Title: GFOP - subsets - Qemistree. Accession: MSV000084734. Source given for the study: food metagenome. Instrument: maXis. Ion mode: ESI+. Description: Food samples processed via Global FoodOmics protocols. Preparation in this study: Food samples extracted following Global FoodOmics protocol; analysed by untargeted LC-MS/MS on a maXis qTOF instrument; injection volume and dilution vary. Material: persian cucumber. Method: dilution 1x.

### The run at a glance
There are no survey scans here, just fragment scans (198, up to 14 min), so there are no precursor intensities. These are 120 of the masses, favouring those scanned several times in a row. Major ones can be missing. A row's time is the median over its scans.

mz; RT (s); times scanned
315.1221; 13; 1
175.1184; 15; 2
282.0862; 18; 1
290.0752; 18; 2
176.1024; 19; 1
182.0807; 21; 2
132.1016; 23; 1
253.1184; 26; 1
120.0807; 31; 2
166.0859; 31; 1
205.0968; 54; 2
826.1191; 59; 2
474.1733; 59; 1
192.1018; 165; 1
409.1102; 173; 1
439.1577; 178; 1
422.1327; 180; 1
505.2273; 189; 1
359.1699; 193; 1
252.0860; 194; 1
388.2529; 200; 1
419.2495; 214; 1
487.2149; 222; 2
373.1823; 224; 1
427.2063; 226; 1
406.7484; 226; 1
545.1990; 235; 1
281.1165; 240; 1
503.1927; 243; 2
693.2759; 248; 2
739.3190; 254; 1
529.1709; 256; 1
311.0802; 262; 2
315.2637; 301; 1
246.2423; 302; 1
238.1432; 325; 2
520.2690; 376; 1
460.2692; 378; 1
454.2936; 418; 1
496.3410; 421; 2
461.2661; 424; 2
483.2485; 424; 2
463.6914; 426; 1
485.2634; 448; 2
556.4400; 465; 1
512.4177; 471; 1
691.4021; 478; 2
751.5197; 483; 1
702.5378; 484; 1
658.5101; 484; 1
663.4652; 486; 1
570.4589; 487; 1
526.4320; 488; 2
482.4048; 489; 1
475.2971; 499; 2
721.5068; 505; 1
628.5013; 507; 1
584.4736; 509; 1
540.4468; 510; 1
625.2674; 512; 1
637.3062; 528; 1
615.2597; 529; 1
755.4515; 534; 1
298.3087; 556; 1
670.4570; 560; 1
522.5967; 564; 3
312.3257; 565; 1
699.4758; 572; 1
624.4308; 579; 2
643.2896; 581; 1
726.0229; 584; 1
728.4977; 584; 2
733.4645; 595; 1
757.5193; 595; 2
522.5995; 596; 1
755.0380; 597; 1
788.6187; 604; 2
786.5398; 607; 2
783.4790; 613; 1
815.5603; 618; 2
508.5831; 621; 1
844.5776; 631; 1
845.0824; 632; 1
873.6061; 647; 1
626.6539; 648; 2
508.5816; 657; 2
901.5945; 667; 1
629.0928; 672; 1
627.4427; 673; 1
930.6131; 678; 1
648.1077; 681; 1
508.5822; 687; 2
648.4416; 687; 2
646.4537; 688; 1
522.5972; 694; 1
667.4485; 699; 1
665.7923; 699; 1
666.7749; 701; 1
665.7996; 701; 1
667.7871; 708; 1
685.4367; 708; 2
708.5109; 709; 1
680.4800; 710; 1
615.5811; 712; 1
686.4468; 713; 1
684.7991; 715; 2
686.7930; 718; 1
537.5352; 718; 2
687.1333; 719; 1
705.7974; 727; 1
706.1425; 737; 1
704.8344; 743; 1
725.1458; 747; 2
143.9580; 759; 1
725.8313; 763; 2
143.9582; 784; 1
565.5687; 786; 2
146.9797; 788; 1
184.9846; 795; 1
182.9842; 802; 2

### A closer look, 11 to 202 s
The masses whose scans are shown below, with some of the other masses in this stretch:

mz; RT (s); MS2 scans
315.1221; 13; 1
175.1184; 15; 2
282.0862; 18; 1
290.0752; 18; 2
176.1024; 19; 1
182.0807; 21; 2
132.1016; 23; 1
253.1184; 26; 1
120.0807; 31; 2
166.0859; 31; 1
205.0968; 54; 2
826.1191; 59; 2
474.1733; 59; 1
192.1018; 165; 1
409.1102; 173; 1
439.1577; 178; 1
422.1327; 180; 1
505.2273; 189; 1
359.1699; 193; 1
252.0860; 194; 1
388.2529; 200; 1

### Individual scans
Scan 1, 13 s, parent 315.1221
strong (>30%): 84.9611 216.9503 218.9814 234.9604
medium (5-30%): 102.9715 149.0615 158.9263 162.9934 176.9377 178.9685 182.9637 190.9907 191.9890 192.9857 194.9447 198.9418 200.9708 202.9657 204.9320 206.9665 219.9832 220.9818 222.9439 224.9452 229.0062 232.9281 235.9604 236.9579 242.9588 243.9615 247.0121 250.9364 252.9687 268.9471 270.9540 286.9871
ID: Tentative composition C18H19O5+. A better scan would help confirm this. Some main peaks are unassigned, so the spectrum may be mixed.

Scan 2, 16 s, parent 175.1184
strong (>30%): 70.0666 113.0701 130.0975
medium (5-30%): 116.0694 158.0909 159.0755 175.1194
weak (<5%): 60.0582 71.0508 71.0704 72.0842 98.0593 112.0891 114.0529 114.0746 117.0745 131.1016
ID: Ion formula C6H15N4O2+; adduct and structure open. A better scan would help confirm this.

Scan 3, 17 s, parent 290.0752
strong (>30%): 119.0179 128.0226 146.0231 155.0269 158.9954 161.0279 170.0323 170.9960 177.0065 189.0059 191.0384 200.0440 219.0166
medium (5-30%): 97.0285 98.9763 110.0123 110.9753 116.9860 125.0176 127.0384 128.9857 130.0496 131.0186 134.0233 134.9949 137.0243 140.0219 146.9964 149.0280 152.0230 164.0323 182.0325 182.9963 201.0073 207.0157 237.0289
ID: Reads as calcium adduct ion (CaC6H20NO9+). (p = 0.55)

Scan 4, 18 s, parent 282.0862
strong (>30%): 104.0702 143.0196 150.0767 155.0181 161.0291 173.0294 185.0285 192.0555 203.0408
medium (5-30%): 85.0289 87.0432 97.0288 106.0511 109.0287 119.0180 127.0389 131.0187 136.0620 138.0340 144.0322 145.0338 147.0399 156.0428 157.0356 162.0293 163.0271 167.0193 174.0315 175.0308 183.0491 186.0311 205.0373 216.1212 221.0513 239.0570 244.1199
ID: By mass alone: 109.0287 C6H5O2+, 104.0702 C4H10NO2+, 97.0288 C5H5O2+, 87.0432 C4H7O2+, 85.0289 C4H5O2+. No formula scored well. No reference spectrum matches.

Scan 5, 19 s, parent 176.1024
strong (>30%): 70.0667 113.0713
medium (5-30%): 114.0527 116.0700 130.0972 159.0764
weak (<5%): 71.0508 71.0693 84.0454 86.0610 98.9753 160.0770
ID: Ion formula C6H14N3O3+; adduct and structure open. A better scan would help confirm this. Some main peaks are unassigned, so the spectrum may be mixed.

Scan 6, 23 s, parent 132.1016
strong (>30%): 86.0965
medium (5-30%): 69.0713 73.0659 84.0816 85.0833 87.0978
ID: Tentatively Leucine, CC(C)CC(N)C(=O)O or a related isomer (C6H13NO2, [M+H]+). (p = 0.61). Likely class: Carboxylic acids and derivatives.
Peaks: 84.0816 C5H10N+ (CH4O2 lost); 86.0965 C5H12N+ (CH2O2 lost)

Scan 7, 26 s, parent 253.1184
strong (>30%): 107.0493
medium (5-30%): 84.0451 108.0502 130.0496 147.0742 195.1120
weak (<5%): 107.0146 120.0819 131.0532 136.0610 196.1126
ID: Tentatively NC(CCC(=O)NCc1ccccc1O)C(=O)O or a related isomer (C12H16N2O4, [M+H]+). (p = 0.51). Likely class: Carboxylic acids and derivatives.
Peaks: 84.0451 C4H6NO+ (C8H11NO3 lost); 107.0493 C7H7O+ (C5H10N2O3 lost); 130.0496 C5H8NO3+ (C7H9NO lost); 195.1120 C10H15N2O2+ (C2H2O2 lost)

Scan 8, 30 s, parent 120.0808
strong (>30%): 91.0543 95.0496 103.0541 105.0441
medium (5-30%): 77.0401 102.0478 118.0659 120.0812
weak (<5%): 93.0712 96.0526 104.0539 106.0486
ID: Ion formula C8H10N+; adduct and structure open. A better scan would help confirm this. (p = 0.98).
Peaks: 91.0543 C7H7+ (CH3N lost); 103.0541 C8H7+ (NH3 lost); 120.0812 C8H10N+ precursor

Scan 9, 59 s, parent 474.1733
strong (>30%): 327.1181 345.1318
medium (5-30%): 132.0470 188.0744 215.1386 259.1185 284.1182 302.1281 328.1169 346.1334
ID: Likely Folinic acid, Nc1nc(=O)c2c([nH]1)NCC(CNc1ccc(C(=O)NC(CCC(=O)O)C(=O)O)cc1)N2C=O (C20H23N7O7, [M+H]+). (p = 0.74). Likely class: Carboxylic acids and derivatives.
Chance of each structure for C20H23N7O7 [M+H]+: Folinic acid, Nc1nc(=O)c2c([nH]1)NCC(CNc1ccc(C(=O)NC(CCC(=O)O)C(=O)O)cc1)N2C=O, p=74%; CN1C(=O)c2nc(N)nc(=O)n2CC1CNc1ccc(C(=O)NC(CCC(=O)O)C(=O)O)cc1, p=5%; 10-Formyltetrahydrofolate, Nc1nc2c(c(=O)[nH]1)NC(CN(C=O)c1ccc(C(=O)NC(CCC(=O)O)C(=O)O)cc1)CN2, p=3%; not listed, p=18%
Peaks: 215.1386 C10H19N2O3+

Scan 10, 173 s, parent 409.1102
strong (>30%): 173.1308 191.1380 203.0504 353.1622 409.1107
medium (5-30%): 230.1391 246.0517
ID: Ion formula C17H22NaO10+; adduct and structure open. This ion alone may not settle the call.

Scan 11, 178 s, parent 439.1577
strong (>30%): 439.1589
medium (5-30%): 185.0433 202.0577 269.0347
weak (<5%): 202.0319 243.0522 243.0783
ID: Ion formula C19H28NaO10+; adduct and structure open. A better scan would help confirm this.

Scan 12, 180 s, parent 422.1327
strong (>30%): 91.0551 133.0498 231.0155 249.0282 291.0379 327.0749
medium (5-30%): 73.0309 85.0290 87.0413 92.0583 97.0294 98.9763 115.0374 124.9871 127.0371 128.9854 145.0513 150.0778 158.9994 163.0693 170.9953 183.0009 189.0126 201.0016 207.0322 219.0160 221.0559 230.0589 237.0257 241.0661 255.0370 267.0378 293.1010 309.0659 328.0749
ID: By mass alone: 91.0551 C7H7+, 85.0290 C4H5O2+. Formula candidates: C20H19F3N3O4+ 0.16. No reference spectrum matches.

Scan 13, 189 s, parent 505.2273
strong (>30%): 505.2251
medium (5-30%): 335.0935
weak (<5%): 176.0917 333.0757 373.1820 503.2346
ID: Tentative composition C21H38NaO12+. (p = 0.88).
Chance of each structure for C21H38O12 [M+Na]+: CC(C)(O)C1CCC(C)(OC2OC(COC3OCC(O)C(O)C3O)C(O)C(O)C2O)C(O)C1, p=12%; not listed, p=88%
Peaks: 335.0935 C11H20NaO10+ (C10H18O2 lost); 373.1820 C16H30NaO8+ (C5H8O4 lost); 505.2251 C21H38NaO12+ precursor

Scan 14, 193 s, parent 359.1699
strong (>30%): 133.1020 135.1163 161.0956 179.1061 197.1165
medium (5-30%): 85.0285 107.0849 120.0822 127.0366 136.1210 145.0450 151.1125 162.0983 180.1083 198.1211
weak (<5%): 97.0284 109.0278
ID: Neutral losses: C6H10O5 to 197.1165, C6H12O6 to 179.1061. By mass alone: 135.1163 C10H15+, 107.0849 C8H11+, 85.0285 C4H5O2+. No formula scored well. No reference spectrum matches.

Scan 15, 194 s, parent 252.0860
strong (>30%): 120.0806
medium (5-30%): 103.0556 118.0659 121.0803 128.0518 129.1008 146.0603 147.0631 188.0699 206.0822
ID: Tentatively n-carboxyacetyl-d-phenylalanine, O=C(O)CC(=O)NC(Cc1ccccc1)C(=O)O (C12H13NO5, [M+H]+). (p = 0.52).
Chance of each structure for C12H13NO5 [M+H]+: n-carboxyacetyl-d-phenylalanine, O=C(O)CC(=O)NC(Cc1ccccc1)C(=O)O, p=52%; not listed, p=48%
Peaks: 118.0659 C8H8N+ (C4H6O5 lost); 120.0806 C8H10N+ (C4H4O5 lost); 146.0603 C9H8NO+ (C3H6O4 lost); 188.0699 C11H10NO2+ (CH2O2 + H2O lost)

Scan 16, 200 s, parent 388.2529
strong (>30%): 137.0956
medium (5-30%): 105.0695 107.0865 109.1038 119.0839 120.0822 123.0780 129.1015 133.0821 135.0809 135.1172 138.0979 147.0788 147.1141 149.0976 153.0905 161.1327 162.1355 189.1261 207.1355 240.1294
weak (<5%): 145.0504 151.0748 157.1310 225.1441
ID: By mass alone: 161.1327 C12H17+, 135.1172 C10H15+, 135.0809 C9H11O+, 105.0695 C8H9+. No formula scored well. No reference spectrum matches.

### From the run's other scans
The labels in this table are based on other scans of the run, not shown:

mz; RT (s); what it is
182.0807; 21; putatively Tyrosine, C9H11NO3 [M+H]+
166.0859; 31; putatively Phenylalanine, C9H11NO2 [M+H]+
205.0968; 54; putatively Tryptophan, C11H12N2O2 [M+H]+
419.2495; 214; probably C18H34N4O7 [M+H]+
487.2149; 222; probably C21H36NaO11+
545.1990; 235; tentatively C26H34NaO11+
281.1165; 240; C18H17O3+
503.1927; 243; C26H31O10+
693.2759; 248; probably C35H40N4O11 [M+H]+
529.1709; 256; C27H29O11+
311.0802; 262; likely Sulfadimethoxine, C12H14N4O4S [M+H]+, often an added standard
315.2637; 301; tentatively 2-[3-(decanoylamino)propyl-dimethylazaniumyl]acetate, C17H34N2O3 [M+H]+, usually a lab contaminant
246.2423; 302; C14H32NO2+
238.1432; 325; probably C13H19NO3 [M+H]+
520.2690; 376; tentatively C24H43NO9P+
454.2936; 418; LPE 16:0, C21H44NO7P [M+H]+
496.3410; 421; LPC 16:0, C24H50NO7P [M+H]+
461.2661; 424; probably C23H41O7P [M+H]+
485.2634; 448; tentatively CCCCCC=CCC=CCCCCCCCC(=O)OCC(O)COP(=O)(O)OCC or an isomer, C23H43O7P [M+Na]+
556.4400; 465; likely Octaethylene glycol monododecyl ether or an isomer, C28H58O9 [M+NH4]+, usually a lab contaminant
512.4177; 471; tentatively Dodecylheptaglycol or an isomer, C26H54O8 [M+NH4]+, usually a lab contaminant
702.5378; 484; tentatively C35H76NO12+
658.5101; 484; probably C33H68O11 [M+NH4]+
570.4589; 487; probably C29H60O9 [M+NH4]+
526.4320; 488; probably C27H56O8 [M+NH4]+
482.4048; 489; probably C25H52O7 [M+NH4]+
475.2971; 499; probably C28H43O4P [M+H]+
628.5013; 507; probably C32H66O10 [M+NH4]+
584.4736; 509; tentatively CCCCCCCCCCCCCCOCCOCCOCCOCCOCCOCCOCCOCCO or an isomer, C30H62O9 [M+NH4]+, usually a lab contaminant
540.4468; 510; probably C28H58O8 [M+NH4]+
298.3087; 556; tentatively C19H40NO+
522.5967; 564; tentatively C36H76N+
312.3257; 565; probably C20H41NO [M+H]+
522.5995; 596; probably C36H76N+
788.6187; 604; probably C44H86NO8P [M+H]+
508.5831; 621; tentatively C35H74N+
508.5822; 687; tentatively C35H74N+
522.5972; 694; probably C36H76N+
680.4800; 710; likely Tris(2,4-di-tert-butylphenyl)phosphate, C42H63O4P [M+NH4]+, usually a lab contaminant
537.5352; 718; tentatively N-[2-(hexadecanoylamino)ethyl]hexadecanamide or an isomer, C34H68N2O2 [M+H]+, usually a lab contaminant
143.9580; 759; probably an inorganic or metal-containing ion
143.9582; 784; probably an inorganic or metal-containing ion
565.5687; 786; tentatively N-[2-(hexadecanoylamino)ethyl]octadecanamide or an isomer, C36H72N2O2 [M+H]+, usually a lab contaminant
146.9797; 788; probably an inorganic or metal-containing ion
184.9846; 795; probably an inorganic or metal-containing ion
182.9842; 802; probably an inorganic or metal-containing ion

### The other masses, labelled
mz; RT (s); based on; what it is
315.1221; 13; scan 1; tentatively C18H19O5+ (the spectrum may be mixed)
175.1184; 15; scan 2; probably C6H15N4O2+
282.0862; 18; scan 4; unassigned
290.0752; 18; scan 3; probably a calcium adduct ion
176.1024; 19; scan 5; probably C6H14N3O3+ (the spectrum may be mixed)
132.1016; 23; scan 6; tentatively Leucine or an isomer, C6H13NO2 [M+H]+
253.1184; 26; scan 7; tentatively NC(CCC(=O)NCc1ccccc1O)C(=O)O or an isomer, C12H16N2O4 [M+H]+
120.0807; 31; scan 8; probably C8H10N+
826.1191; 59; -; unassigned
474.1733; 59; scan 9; likely Folinic acid, C20H23N7O7 [M+H]+
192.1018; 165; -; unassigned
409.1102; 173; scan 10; probably C17H22NaO10+
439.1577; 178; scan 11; probably C19H28NaO10+
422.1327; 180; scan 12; unassigned
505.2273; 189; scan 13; tentatively C21H38NaO12+
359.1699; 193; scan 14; unassigned
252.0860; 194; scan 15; tentatively n-carboxyacetyl-d-phenylalanine, C12H13NO5 [M+H]+
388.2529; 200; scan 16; unassigned
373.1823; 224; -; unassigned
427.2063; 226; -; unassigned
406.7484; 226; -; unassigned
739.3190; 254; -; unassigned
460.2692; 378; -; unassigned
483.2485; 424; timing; probably [M+Na]+ of the molecule that gives 461.2661 (C23H41O7P)
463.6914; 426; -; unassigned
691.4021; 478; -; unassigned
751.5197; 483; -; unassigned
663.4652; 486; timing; probably [M+Na]+ of the molecule that gives 658.5101 (C33H68O11)
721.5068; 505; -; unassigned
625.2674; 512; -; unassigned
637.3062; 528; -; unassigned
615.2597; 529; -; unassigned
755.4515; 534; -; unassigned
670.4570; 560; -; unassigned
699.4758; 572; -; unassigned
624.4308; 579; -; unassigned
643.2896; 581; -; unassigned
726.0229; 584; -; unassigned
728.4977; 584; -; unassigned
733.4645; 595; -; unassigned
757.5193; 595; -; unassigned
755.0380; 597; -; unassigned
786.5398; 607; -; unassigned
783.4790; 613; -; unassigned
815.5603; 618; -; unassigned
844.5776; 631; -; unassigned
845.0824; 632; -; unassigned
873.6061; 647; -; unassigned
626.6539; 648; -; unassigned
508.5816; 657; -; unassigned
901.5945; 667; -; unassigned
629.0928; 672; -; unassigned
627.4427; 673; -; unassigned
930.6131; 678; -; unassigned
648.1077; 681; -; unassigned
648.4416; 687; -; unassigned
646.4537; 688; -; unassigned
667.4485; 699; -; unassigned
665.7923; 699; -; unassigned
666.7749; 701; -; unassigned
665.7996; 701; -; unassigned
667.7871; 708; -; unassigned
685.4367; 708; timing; probably [M+Na]+ of the molecule that gives 680.4800 (likely Tris(2,4-di-tert-butylphenyl)phosphate), usually a lab contaminant
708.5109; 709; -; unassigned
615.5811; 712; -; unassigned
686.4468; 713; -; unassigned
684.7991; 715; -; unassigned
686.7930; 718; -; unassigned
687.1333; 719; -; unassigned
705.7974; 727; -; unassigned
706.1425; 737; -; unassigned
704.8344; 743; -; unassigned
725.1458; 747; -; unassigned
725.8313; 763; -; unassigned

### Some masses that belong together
- At 424 s, 2 masses probably come from one molecule, C23H41O7P: 461.2661 [M+H]+ and 483.2485 [M+Na]+.
- At 484 s, 2 masses probably come from one molecule, C33H68O11: 658.5101 [M+NH4]+ and 663.4652 [M+Na]+.
- At 710 s, 2 masses probably come from one molecule, likely Tris(2,4-di-tert-butylphenyl)phosphate (C42H63O4P), usually a lab contaminant: 680.4800 [M+NH4]+ and 685.4367 [M+Na]+.